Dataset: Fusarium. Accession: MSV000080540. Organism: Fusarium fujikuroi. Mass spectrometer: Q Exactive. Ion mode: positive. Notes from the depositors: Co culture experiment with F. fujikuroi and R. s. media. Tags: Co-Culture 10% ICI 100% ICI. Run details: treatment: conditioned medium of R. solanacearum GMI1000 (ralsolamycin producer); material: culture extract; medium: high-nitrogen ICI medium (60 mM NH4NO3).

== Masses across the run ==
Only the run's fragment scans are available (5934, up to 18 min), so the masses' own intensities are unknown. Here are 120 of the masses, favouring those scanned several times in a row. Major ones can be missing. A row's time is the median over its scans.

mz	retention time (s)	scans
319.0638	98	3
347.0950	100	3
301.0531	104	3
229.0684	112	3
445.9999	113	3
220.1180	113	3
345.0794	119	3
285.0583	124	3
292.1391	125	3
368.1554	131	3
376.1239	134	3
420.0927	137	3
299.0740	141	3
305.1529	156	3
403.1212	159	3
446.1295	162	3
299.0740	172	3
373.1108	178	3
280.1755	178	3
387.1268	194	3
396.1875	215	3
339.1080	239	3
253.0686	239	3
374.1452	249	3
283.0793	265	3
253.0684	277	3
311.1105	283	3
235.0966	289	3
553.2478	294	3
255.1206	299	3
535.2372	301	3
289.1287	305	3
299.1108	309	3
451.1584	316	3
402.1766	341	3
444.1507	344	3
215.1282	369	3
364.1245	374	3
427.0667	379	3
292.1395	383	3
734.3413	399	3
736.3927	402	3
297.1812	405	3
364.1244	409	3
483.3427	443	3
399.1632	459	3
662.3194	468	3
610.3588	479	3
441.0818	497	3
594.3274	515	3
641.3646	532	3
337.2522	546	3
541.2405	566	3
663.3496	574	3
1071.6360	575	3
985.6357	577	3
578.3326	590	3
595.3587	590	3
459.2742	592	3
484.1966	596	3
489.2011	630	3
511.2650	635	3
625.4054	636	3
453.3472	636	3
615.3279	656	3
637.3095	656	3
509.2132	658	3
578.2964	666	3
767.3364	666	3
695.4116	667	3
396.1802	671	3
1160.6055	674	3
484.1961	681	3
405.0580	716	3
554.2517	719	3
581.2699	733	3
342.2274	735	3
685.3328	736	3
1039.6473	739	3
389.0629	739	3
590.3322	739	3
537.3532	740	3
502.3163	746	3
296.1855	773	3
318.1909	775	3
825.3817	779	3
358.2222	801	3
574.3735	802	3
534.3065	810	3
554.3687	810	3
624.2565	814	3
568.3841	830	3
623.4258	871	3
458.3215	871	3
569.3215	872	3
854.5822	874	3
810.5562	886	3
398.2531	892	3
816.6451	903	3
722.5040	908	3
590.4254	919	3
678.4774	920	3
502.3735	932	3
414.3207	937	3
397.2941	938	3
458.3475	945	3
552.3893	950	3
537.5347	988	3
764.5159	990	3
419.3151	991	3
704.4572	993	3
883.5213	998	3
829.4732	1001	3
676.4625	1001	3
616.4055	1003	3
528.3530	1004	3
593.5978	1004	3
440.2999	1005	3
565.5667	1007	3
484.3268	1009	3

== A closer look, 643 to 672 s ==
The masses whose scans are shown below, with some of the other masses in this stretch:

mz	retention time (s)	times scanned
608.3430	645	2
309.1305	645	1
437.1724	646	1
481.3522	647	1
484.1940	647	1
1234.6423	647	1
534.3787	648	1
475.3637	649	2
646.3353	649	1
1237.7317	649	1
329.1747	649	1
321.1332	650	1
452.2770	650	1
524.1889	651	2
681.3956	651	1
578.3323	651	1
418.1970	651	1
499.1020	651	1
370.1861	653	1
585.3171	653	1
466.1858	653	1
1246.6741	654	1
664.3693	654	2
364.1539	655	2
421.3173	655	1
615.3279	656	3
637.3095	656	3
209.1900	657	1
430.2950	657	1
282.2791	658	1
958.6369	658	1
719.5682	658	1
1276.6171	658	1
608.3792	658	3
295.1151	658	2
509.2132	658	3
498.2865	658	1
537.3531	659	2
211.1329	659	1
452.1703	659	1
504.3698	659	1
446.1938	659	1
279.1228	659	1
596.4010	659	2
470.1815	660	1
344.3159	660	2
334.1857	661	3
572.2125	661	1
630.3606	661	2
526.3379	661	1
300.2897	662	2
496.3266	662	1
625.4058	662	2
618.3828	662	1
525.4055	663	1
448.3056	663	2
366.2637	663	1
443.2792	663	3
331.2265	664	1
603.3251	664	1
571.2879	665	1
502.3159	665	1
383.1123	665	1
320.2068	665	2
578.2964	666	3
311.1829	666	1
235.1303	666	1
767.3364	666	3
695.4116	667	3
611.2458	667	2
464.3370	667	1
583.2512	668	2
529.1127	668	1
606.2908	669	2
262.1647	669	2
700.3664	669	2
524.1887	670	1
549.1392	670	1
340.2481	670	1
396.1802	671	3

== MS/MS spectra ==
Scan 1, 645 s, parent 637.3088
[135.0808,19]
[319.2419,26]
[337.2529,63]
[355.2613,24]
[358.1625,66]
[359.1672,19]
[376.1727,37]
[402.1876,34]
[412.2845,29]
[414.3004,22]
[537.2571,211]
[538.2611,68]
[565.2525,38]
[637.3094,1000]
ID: Ion C33H46N2NaO9+, likely [M+Na]+ of C33H46N2O9; structure open. Confidence 0.88.
Assigned peaks:
m/z 637.3094 C33H46N2NaO9+ precursor
m/z 565.2525 C29H38N2NaO8+ (loss of C4H8O)
m/z 537.2571 C28H38N2NaO7+ (loss of C5H8O2)
m/z 376.1727 C18H27NNaO6+
m/z 358.1625 C18H25NNaO5+
m/z 337.2529 C24H33O+
m/z 135.0808 C9H11O+

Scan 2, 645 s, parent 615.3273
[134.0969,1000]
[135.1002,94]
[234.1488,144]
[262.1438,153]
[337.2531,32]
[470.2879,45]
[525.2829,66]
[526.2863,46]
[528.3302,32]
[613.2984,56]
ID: Comes out with scan 1, and together they fit one molecule, C33H46N2O9, as [M+Na]+ there and [M+H]+ here. That would make the ion C33H47N2O9+.
Assigned peaks:
m/z 525.2829 C26H41N2O9+ (loss of C7H6)
m/z 262.1438 C15H20NO3+
m/z 234.1488 C14H20NO2+
m/z 134.0969 C9H12N+

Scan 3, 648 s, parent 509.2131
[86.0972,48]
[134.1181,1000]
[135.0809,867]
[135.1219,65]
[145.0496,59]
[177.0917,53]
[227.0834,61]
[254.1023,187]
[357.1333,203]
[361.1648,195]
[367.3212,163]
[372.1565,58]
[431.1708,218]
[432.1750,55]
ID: Small ions: 135.0809 C9H11O+, 134.1181 C6H16NO2+. Formula candidates: C24H33N2O10+ 0.20.

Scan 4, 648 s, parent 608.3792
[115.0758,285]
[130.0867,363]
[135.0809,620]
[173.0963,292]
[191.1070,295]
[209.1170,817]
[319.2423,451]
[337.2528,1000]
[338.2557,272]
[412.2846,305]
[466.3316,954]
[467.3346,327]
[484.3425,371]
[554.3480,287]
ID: Tentative composition C33H54NO9+. Confidence 0.81.
Assigned peaks:
m/z 554.3480 C33H48NO6+ (loss of 3 H2O)
m/z 484.3425 C30H46NO4+ (loss of C3H8O5)
m/z 466.3316 C30H44NO3+
m/z 412.2846 C26H38NO3+ (loss of C7H16O6)
m/z 337.2528 C24H33O+
m/z 319.2423 C24H31+
m/z 209.1170 C12H17O3+
m/z 191.1070 C12H15O2+
m/z 173.0963 C12H13O+
m/z 135.0809 C9H11O+
m/z 130.0867 C6H12NO2+
m/z 115.0758 C6H11O2+

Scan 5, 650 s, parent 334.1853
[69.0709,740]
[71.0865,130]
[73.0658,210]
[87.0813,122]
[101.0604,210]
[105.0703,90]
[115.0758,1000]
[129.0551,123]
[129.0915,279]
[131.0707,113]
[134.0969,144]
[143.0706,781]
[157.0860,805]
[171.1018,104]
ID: Ion C15H28NO7+, likely [M+NH4]+ of C15H24O7; structure open. Confidence 0.86.
Assigned peaks:
m/z 171.1018 C9H15O3+ (loss of C6H13NO4)
m/z 157.0860 C8H13O3+ (loss of C7H15NO4)
m/z 131.0707 C6H11O3+
m/z 129.0915 C7H13O2+
m/z 129.0551 C6H9O3+
m/z 115.0758 C6H11O2+
m/z 105.0703 C8H9+
m/z 101.0604 C5H9O2+
m/z 87.0813 C5H11O+
m/z 73.0658 C4H9O+
m/z 71.0865 C5H11+
m/z 69.0709 C5H9+

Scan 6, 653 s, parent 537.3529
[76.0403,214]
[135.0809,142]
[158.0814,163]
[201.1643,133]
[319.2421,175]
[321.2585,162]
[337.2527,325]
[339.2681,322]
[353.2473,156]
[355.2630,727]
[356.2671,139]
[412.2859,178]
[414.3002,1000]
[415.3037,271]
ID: [M+H]+ of C29H48N2O7; a weak lead is CC(CCC(=O)NCC(=O)O)C1CCC2C3C(O)CC4CC(NC(CO)C(=O)O)CCC4(C)C3CCC12C or something close to it. Confidence 0.67. Likely class: Steroids and steroid derivatives.
Assigned peaks:
m/z 414.3002 C26H40NO3+ (loss of C3H9NO4)
m/z 412.2859 C26H38NO3+
m/z 355.2630 C24H35O2+ (loss of C5H14N2O5)
m/z 339.2681 C24H35O+ (loss of C5H14N2O6)
m/z 201.1643 C15H21+
m/z 158.0814 C7H12NO3+
m/z 135.0809 C9H11O+
m/z 76.0403 C2H6NO2+

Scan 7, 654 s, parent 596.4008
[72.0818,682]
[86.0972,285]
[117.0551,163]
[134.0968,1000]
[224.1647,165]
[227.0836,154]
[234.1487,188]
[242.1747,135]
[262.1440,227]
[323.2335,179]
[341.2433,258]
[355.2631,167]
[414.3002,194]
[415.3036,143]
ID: Ion C30H54N5O7+, likely [M+H]+ of C30H53N5O7; structure open. Confidence 0.87.
Ranked candidates for C30H53N5O7 [M+H]+:
0.07 CCCCCCCCC1CC(=O)NCC(=O)NC(C(C)C)C(=O)NC(CC(C)C)C(=O)NC(C)C(=O)NC(C)C(=O)O1 (in silico)
0.04 emericellamide D, CCCCCCC(C)C1CC(=O)NCC(=O)NC(C(C)C)C(=O)NC(CC(C)C)C(=O)NC(C)C(=O)NC(C)C(=O)O1
0.03 emericellamide C, CCCCCCCC1OC(=O)C(C)NC(=O)C(C)NC(=O)C(CC(C)C)NC(=O)C(C(C)C)NC(=O)CNC(=O)C1C
0.86 something else
Assigned peaks:
m/z 323.2335 C18H31N2O3+
m/z 262.1440 C15H20NO3+
m/z 234.1487 C14H20NO2+
m/z 224.1647 C13H22NO2+
m/z 134.0968 C9H12N+
m/z 117.0551 C5H9O3+
m/z 86.0972 C5H12N+
m/z 72.0818 C4H10N+

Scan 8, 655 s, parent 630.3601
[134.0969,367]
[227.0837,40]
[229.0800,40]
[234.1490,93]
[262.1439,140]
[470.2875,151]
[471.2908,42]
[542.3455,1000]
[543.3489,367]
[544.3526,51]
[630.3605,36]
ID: Ion C33H53NNaO9+, likely [M+Na]+ of C33H53NO9; structure open. Another ion of the same compound would help confirm this. Confidence 0.77.
Assigned peaks:
m/z 630.3605 C33H53NNaO9+ precursor
m/z 542.3455 C30H49NNaO6+ (loss of C3H4O3)
m/z 470.2875 C26H41NNaO5+ (loss of C7H12O4)
m/z 262.1439 C15H20NO3+
m/z 234.1490 C14H20NO2+
m/z 134.0969 C9H12N+

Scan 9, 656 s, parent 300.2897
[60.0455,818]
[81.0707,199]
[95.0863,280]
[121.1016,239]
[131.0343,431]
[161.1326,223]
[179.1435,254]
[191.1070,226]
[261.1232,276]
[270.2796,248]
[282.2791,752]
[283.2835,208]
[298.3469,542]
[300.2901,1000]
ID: Ion formula C18H38NO2+; adduct and structure open. Confidence 0.99.
Ranked candidates for C18H37NO2 [M+H]+:
0.07 3-dehydro-sphinganine, CCCCCCCCCCCCCCCC(=O)C(N)CO
0.93 something else
Assigned peaks:
m/z 300.2901 C18H38NO2+ precursor
m/z 282.2791 C18H36NO+ (loss of H2O)
m/z 270.2796 C17H36NO+ (loss of CH2O)
m/z 161.1326 C12H17+
m/z 121.1016 C9H13+
m/z 95.0863 C7H11+
m/z 81.0707 C6H9+
m/z 60.0455 C2H6NO+

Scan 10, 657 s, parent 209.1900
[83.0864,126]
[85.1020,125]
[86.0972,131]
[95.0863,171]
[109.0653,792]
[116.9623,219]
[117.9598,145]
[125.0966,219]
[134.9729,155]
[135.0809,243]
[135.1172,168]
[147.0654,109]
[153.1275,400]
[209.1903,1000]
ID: Mass differences fit C4H8 to 153.1275. Small ions: 135.1172 C10H15+, 125.0966 C8H13O+, 109.0653 C7H9O+, 95.0863 C7H11+, 85.1020 C6H13+, 83.0864 C6H11+.

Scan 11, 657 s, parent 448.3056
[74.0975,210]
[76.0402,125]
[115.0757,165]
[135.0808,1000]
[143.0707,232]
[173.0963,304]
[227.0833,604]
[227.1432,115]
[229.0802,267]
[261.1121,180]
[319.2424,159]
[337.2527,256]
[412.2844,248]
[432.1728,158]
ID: Tentative composition C26H42NO5+. Confidence 0.86.
Assigned peaks:
m/z 412.2844 C26H38NO3+ (loss of 2 H2O)
m/z 337.2527 C24H33O+
m/z 319.2424 C24H31+
m/z 261.1121 C15H17O4+ (loss of C11H25NO)
m/z 227.1432 C16H19O+
m/z 173.0963 C12H13O+
m/z 135.0808 C9H11O+
m/z 115.0757 C6H11O2+
m/z 76.0402 C2H6NO2+
m/z 74.0975 C4H12N+

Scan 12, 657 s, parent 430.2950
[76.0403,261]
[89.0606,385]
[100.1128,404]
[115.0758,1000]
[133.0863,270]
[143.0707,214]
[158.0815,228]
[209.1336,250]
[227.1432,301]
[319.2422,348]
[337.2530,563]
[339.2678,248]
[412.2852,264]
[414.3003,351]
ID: [M+H-2H2O]+ of C26H43NO6; a weak lead is glycocholic acid, CC(CCC(=O)NCC(=O)O)C1CCC2C3C(O)CC4CC(O)CCC4(C)C3CC(O)C12C or something close to it. Confidence 0.54. Likely class: Steroids and steroid derivatives.
Assigned peaks:
m/z 412.2852 C26H38NO3+ (loss of H2O)
m/z 337.2530 C24H33O+ (loss of C2H7NO3)
m/z 319.2422 C24H31+
m/z 227.1432 C16H19O+
m/z 209.1336 C16H17+
m/z 158.0815 C7H12NO3+
m/z 115.0758 C6H11O2+
m/z 100.1128 C6H14N+
m/z 76.0403 C2H6NO2+

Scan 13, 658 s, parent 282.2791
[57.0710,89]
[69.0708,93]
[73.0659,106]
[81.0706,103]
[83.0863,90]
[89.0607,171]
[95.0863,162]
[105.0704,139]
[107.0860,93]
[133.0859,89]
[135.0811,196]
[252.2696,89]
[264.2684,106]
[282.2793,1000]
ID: Ion formula C18H36NO+; adduct and structure open. Possibly formed in the source. Confidence 0.94.
Assigned peaks:
m/z 282.2793 C18H36NO+ precursor
m/z 264.2684 C18H34N+ (loss of H2O)
m/z 252.2696 C17H34N+ (loss of CH2O)
m/z 107.0860 C8H11+
m/z 105.0704 C8H9+
m/z 95.0863 C7H11+ (loss of C11H25NO)
m/z 83.0863 C6H11+ (loss of C12H25NO)
m/z 81.0706 C6H9+
m/z 73.0659 C4H9O+
m/z 69.0708 C5H9+
m/z 57.0710 C4H9+

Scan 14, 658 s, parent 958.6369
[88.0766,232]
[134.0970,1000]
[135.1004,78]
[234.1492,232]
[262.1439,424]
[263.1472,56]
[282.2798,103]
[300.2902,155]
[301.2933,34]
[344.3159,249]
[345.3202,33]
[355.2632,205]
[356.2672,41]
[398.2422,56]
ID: Small ions: 134.0970 C9H12N+, 88.0766 C4H10NO+.

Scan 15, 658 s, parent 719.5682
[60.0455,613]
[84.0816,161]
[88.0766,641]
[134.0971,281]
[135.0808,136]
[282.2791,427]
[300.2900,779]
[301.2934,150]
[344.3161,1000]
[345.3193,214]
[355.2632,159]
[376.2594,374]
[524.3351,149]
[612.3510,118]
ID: Small ions: 135.0808 C9H11O+, 134.0971 C9H12N+, 88.0766 C4H10NO+, 84.0816 C5H10N+. Formula candidates: C39H80N2O7P+ 0.27.

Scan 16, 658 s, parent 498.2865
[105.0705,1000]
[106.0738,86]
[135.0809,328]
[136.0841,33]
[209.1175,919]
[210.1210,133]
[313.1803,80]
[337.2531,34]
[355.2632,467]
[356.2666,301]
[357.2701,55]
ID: Tentative composition C29H40NO6+. Confidence 0.65. Likely class: Benzene and substituted derivatives.
Assigned peaks:
m/z 355.2632 C24H35O2+ (loss of C5H5NO4)
m/z 313.1803 C20H25O3+ (loss of C9H15NO3)
m/z 209.1175 C12H17O3+
m/z 135.0809 C9H11O+
m/z 105.0705 C8H9+

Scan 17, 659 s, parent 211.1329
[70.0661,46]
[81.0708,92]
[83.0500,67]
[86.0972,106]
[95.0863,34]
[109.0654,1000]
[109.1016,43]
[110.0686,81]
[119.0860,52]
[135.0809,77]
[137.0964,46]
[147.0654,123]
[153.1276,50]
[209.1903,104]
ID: Small ions: 135.0809 C9H11O+, 119.0860 C9H11+, 109.0654 C7H9O+, 86.0972 C5H12N+, 83.0500 C5H7O+, 81.0708 C6H9+.

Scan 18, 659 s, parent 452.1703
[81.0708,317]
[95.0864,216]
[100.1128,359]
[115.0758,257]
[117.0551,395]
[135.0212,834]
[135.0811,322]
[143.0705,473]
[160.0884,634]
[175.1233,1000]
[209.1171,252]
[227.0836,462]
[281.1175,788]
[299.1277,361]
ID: Small ions: 135.0811 C9H11O+, 117.0551 C5H9O3+, 115.0758 C6H11O2+, 100.1128 C6H14N+, 95.0864 C7H11+, 81.0708 C6H9+.

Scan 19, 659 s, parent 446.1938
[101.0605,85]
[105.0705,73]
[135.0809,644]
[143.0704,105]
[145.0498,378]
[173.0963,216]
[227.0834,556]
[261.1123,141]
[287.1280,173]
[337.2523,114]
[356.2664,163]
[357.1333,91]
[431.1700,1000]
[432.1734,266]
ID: Small ions: 135.0809 C9H11O+, 105.0705 C8H9+, 101.0605 C5H9O2+. Formula candidates: C20H33NO8P+ 0.20; C21H33ClNO7+ 0.09.

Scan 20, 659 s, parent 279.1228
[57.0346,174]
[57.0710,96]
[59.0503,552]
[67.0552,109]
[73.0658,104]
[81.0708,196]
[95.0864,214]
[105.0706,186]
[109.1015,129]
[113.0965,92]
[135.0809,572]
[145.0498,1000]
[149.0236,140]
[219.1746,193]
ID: Tentative composition C15H19O5+. Confidence 0.84.
Assigned peaks:
m/z 149.0236 C8H5O3+ (loss of C7H14O2)
m/z 145.0498 C6H9O4+ (loss of C9H10O)
m/z 135.0809 C9H11O+ (loss of C6H8O4)
m/z 113.0965 C7H13O+ (loss of C8H6O4)
m/z 109.1015 C8H13+ (loss of C7H6O5)
m/z 105.0706 C8H9+ (loss of C7H10O5)
m/z 95.0864 C7H11+ (loss of C8H8O5)
m/z 81.0708 C6H9+ (loss of C9H10O5)
m/z 73.0658 C4H9O+
m/z 67.0552 C5H7+
m/z 59.0503 C3H7O+
m/z 57.0710 C4H9+
m/z 57.0346 C3H5O+

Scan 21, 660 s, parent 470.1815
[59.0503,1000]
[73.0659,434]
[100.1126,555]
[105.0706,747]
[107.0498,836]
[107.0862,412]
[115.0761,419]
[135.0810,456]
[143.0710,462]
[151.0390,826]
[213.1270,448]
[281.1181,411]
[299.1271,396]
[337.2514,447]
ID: Small ions: 135.0810 C9H11O+, 115.0761 C6H11O2+, 107.0862 C8H11+, 107.0498 C7H7O+, 105.0706 C8H9+, 100.1126 C6H14N+.

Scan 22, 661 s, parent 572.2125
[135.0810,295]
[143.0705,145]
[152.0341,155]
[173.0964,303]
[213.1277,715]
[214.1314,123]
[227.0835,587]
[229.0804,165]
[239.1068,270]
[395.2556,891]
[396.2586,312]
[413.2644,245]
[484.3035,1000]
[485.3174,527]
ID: Small ions: 135.0810 C9H11O+.

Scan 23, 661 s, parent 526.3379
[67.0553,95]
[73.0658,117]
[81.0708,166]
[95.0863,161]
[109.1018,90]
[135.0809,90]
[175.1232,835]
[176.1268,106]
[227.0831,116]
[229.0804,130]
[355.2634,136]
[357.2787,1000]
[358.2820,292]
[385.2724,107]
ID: Small ions: 135.0809 C9H11O+, 109.1018 C8H13+, 95.0863 C7H11+, 81.0708 C6H9+.

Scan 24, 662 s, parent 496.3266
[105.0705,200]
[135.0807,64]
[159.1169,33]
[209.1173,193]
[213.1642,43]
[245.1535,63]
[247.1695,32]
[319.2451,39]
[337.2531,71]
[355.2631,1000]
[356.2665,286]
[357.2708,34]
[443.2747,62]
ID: [M+NH4]+ of C27H42O7; a weak lead is CC(=O)C(=O)OC1CCC2(C)C(C1)CC(O)C1C2CC(O)C2(C)C(C(C)CCC(=O)O)CCC12 or something close to it. Confidence 0.51. Likely class: Steroids and steroid derivatives.
Ranked candidates for C27H42O7 [M+NH4]+:
0.36 CC(=O)C(=O)OC1CCC2(C)C(C1)CC(O)C1C2CC(O)C2(C)C(C(C)CCC(=O)O)CCC12
0.03 COC(=O)CCC(C)C1CCC2C3C(OC=O)CC4CC(O)CCC4(C)C3CC(OC=O)C12C
0.61 something else
Assigned peaks:
m/z 355.2631 C24H35O2+
m/z 337.2531 C24H33O+
m/z 245.1535 C16H21O2+
m/z 213.1642 C16H21+
m/z 209.1173 C12H17O3+
m/z 135.0807 C9H11O+
m/z 105.0705 C8H9+

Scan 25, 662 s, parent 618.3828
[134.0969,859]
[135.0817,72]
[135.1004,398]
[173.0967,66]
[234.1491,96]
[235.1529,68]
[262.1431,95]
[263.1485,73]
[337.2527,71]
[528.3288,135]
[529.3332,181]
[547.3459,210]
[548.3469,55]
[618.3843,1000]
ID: Comes out with scan 7, and the two masses fit one molecule, C30H53N5O7, as [M+H]+ there and [M+Na]+ here. The ion is then C30H53N5NaO7+.
Assigned peaks:
m/z 528.3288 C27H45N4NaO5+•
m/z 263.1485 C11H20N4NaO2+
m/z 235.1529 C10H20N4NaO+
m/z 234.1491 C14H20NO2+
m/z 173.0967 C12H13O+
m/z 135.0817 C9H11O+
m/z 134.0969 C9H12N+

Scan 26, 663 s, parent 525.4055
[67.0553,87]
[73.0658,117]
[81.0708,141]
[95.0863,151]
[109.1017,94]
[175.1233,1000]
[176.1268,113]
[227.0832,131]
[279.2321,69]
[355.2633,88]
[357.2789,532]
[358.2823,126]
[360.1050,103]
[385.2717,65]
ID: Small ions: 109.1017 C8H13+, 95.0863 C7H11+, 81.0708 C6H9+. Formula candidates: C33H53N2O3+ 0.25.

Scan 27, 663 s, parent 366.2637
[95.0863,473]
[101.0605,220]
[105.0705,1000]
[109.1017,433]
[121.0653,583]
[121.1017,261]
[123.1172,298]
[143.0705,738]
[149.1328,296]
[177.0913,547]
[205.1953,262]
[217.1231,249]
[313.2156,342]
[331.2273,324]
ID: Ion formula C21H36NO4+; adduct and structure open. Confidence 0.91.
Assigned peaks:
m/z 331.2273 C21H31O3+ (loss of H2O + NH3)
m/z 205.1953 C15H25+ (loss of C6H11NO4)
m/z 177.0913 C11H13O2+ (loss of C10H23NO2)
m/z 149.1328 C11H17+
m/z 123.1172 C9H15+
m/z 121.1017 C9H13+
m/z 121.0653 C8H9O+
m/z 109.1017 C8H13+
m/z 105.0705 C8H9+
m/z 101.0605 C5H9O2+
m/z 95.0863 C7H11+

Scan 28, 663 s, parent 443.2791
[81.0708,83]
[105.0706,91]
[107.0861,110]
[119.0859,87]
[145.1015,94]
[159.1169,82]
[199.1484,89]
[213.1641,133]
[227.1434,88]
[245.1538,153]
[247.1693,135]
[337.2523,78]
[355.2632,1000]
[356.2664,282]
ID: Tentative composition C27H39O5+. Confidence 0.54.
Assigned peaks:
m/z 355.2632 C24H35O2+ (loss of C3H4O3)
m/z 337.2523 C24H33O+ (loss of C3H6O4)
m/z 247.1693 C16H23O2+ (loss of C11H16O3)
m/z 245.1538 C16H21O2+ (loss of C11H18O3)
m/z 227.1434 C16H19O+
m/z 213.1641 C16H21+
m/z 199.1484 C15H19+
m/z 159.1169 C12H15+
m/z 145.1015 C11H13+
m/z 119.0859 C9H11+
m/z 107.0861 C8H11+
m/z 105.0706 C8H9+
m/z 81.0708 C6H9+

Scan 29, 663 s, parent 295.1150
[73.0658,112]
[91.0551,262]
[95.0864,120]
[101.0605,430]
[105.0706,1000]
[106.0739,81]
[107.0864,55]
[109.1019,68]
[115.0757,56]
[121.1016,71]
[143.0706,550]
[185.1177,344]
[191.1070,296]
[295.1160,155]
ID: Ion C13H20NaO6+, likely [M+Na]+ of C13H20O6; structure open. Confidence 0.80.
Assigned peaks:
m/z 295.1160 C13H20NaO6+ precursor
m/z 191.1070 C12H15O2+
m/z 185.1177 C10H17O3+ (loss of C3H3NaO3)
m/z 121.1016 C9H13+ (loss of C4H7NaO6)
m/z 115.0757 C6H11O2+ (loss of C7H9NaO4)
m/z 109.1019 C8H13+ (loss of C5H7NaO6)
m/z 107.0864 C8H11+ (loss of C5H9NaO6)
m/z 105.0706 C8H9+ (loss of C5H11NaO6)
m/z 101.0605 C5H9O2+ (loss of C8H11NaO4)
m/z 95.0864 C7H11+
m/z 91.0551 C7H7+
m/z 73.0658 C4H9O+

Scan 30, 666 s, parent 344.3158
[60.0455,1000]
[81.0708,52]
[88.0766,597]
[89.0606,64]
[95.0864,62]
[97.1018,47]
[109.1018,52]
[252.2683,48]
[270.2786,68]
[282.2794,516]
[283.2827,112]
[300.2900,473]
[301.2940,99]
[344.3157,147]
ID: Ion formula C20H42NO3+; adduct and structure open. Confidence 0.98.
Ranked candidates for C20H41NO3 [M+H]+:
0.39 4-(hydroxymethyl)-2-methyl-6-tetradecyl-1,3-oxazinan-5-ol, CCCCCCCCCCCCCCC1OC(C)NC(CO)C1O
0.61 something else
Assigned peaks:
m/z 344.3157 C20H42NO3+ precursor
m/z 300.2900 C18H38NO2+ (loss of C2H4O)
m/z 282.2794 C18H36NO+ (loss of C2H6O2)
m/z 252.2683 C17H34N+ (loss of C3H8O3)
m/z 109.1018 C8H13+
m/z 97.1018 C7H13+
m/z 95.0864 C7H11+
m/z 88.0766 C4H10NO+
m/z 81.0708 C6H9+
m/z 60.0455 C2H6NO+

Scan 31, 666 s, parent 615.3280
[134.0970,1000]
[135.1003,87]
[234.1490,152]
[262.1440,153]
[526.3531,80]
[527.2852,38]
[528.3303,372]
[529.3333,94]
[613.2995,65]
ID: This mass peaks at the same time as that of scan 1, and the two masses fit one molecule, C33H46N2O9, as [M+Na]+ there and [M+H]+ here. So this ion is probably C33H47N2O9+.
Assigned peaks:
m/z 262.1440 C15H20NO3+
m/z 234.1490 C14H20NO2+
m/z 134.0970 C9H12N+

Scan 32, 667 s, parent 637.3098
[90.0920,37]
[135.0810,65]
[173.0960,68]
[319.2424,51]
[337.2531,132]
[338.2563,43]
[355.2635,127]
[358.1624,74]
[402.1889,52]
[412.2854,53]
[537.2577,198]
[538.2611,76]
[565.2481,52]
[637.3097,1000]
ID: Ion C33H46N2NaO9+, likely [M+Na]+ of C33H46N2O9; structure open. This scan alone may not settle the call. Confidence 0.73.
Assigned peaks:
m/z 637.3097 C33H46N2NaO9+ precursor
m/z 537.2577 C28H38N2NaO7+ (loss of C5H8O2)
m/z 402.1889 C20H29NNaO6+
m/z 358.1624 C18H25NNaO5+
m/z 337.2531 C24H33O+
m/z 319.2424 C24H31+
m/z 173.0960 C12H13O+
m/z 135.0810 C9H11O+
m/z 90.0920 C4H12NO+

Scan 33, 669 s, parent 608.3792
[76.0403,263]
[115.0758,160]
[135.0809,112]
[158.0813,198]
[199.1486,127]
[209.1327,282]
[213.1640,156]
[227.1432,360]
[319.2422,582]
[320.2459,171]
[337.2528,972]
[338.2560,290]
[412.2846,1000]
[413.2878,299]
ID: Ion C33H54NO9+, likely [M+H]+ of C33H53NO9; structure open. Confidence 0.83.
Ranked candidates for C33H53NO9 [M+H]+:
0.12 CC(CCC(=O)NCC(=O)O)C1CCC2C3C(O)CC4CC(OC(=O)CCCCCC(=O)O)CCC4(C)C3CC(O)C12C (in silico)
0.03 CC(CCC(=O)NCC(=O)O)C1CCC2C3C(O)CC4CC(O)CCC4(C)C3CC(OC(=O)CCCCCC(=O)O)C12C (in silico)
0.85 something else
Assigned peaks:
m/z 412.2846 C26H38NO3+ (loss of C7H16O6)
m/z 337.2528 C24H33O+
m/z 319.2422 C24H31+
m/z 227.1432 C16H19O+
m/z 213.1640 C16H21+
m/z 209.1327 C16H17+
m/z 199.1486 C15H19+
m/z 158.0813 C7H12NO3+
m/z 135.0809 C9H11O+
m/z 115.0758 C6H11O2+
m/z 76.0403 C2H6NO2+

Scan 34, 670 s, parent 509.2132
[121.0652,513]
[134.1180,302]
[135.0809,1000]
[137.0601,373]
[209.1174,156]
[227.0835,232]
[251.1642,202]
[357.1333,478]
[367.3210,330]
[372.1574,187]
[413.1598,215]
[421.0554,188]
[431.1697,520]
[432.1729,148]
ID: Tentative composition C27H34NaO8+. Another ion of the same compound would help confirm this. Confidence 0.74.
Assigned peaks:
m/z 431.1697 C21H28NaO8+ (loss of C6H6)
m/z 372.1574 C21H24O6+•
m/z 251.1642 C15H23O3+
m/z 209.1174 C12H17O3+
m/z 137.0601 C8H9O2+
m/z 135.0809 C9H11O+
m/z 121.0652 C8H9O+

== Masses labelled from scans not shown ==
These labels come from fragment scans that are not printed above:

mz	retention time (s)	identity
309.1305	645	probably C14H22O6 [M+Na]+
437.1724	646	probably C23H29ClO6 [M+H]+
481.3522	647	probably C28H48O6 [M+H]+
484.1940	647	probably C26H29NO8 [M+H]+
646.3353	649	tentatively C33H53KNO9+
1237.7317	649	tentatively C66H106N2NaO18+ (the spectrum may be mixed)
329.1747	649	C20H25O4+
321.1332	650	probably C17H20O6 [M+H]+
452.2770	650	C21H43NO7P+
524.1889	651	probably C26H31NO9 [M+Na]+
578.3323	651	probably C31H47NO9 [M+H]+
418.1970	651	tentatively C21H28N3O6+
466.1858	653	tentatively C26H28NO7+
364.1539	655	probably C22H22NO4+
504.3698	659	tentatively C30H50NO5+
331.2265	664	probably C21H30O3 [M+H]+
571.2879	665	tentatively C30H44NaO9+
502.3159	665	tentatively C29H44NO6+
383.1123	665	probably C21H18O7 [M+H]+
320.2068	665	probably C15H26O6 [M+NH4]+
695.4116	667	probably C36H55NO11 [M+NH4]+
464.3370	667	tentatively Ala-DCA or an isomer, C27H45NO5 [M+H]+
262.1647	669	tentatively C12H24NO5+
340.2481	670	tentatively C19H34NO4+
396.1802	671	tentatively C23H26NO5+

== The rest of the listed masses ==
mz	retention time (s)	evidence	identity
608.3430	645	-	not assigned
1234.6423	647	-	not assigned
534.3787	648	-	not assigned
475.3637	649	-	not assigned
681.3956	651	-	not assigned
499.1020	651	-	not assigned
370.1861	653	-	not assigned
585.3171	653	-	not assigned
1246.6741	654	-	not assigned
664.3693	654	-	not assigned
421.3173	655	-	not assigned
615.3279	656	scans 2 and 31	probably C33H46N2O9 [M+H]+
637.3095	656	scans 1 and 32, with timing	probably [M+Na]+ of the molecule that gives 615.3279 (C33H46N2O9)
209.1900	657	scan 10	not assigned
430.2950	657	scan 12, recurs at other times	tentatively glycocholic acid or an isomer, C26H43NO6 [M+H-2H2O]+ (perhaps background, or a peak's tail)
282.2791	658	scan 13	C18H36NO+
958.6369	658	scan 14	not assigned
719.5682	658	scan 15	not assigned
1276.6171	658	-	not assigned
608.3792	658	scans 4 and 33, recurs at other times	probably C33H53NO9 [M+H]+ (perhaps background, or a peak's tail)
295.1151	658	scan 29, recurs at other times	probably C13H20O6 [M+Na]+ (perhaps background, or a peak's tail)
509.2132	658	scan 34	tentatively C27H34NaO8+
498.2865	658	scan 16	tentatively C29H40NO6+
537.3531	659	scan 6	tentatively CC(CCC(=O)NCC(=O)O)C1CCC2C3C(O)CC4CC(NC(CO)C(=O)O)CCC4(C)C3CCC12C or an isomer, C29H48N2O7 [M+H]+
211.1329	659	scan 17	not assigned
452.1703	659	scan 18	not assigned
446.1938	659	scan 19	not assigned
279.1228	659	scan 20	tentatively C15H19O5+
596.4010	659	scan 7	probably C30H53N5O7 [M+H]+
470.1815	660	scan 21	not assigned
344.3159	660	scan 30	C20H42NO3+
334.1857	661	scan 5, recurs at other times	probably C15H24O7 [M+NH4]+ (perhaps background, or a peak's tail)
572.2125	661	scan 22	not assigned
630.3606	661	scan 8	probably C33H53NO9 [M+Na]+
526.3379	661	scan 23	not assigned
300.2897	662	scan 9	C18H38NO2+
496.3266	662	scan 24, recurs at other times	tentatively CC(=O)C(=O)OC1CCC2(C)C(C1)CC(O)C1C2CC(O)C2(C)C(C(C)CCC(=O)O)CCC12 or an isomer, C27H42O7 [M+NH4]+ (perhaps background, or a peak's tail)
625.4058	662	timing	probably [M+NH4]+ of the molecule that gives 630.3606 (C33H53NO9)
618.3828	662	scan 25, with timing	probably [M+Na]+ of the molecule that gives 596.4010 (C30H53N5O7)
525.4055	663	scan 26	not assigned
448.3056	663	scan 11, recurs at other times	tentatively C26H42NO5+ (perhaps background, or a peak's tail)
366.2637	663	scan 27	C21H36NO4+
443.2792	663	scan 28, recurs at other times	tentatively C27H39O5+ (perhaps background, or a peak's tail)
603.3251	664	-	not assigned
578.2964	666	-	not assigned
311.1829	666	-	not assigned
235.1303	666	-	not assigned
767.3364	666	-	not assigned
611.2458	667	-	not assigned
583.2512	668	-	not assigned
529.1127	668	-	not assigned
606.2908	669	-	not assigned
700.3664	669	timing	probably [M+Na]+ of the molecule that gives 695.4116 (C36H55NO11)
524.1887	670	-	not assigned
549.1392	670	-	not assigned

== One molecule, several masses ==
- At 656 s, 2 masses probably come from one molecule, C33H46N2O9: 615.3279 [M+H]+ and 637.3095 [M+Na]+.
- At 659 s, 2 masses probably come from one molecule, C30H53N5O7: 596.4010 [M+H]+ and 618.3828 [M+Na]+.
- At 661 s, 2 masses probably come from one molecule, C33H53NO9: 630.3606 [M+Na]+ and 625.4058 [M+NH4]+.
- At 667 s, 2 masses probably come from one molecule, C36H55NO11: 695.4116 [M+NH4]+ and 700.3664 [M+Na]+.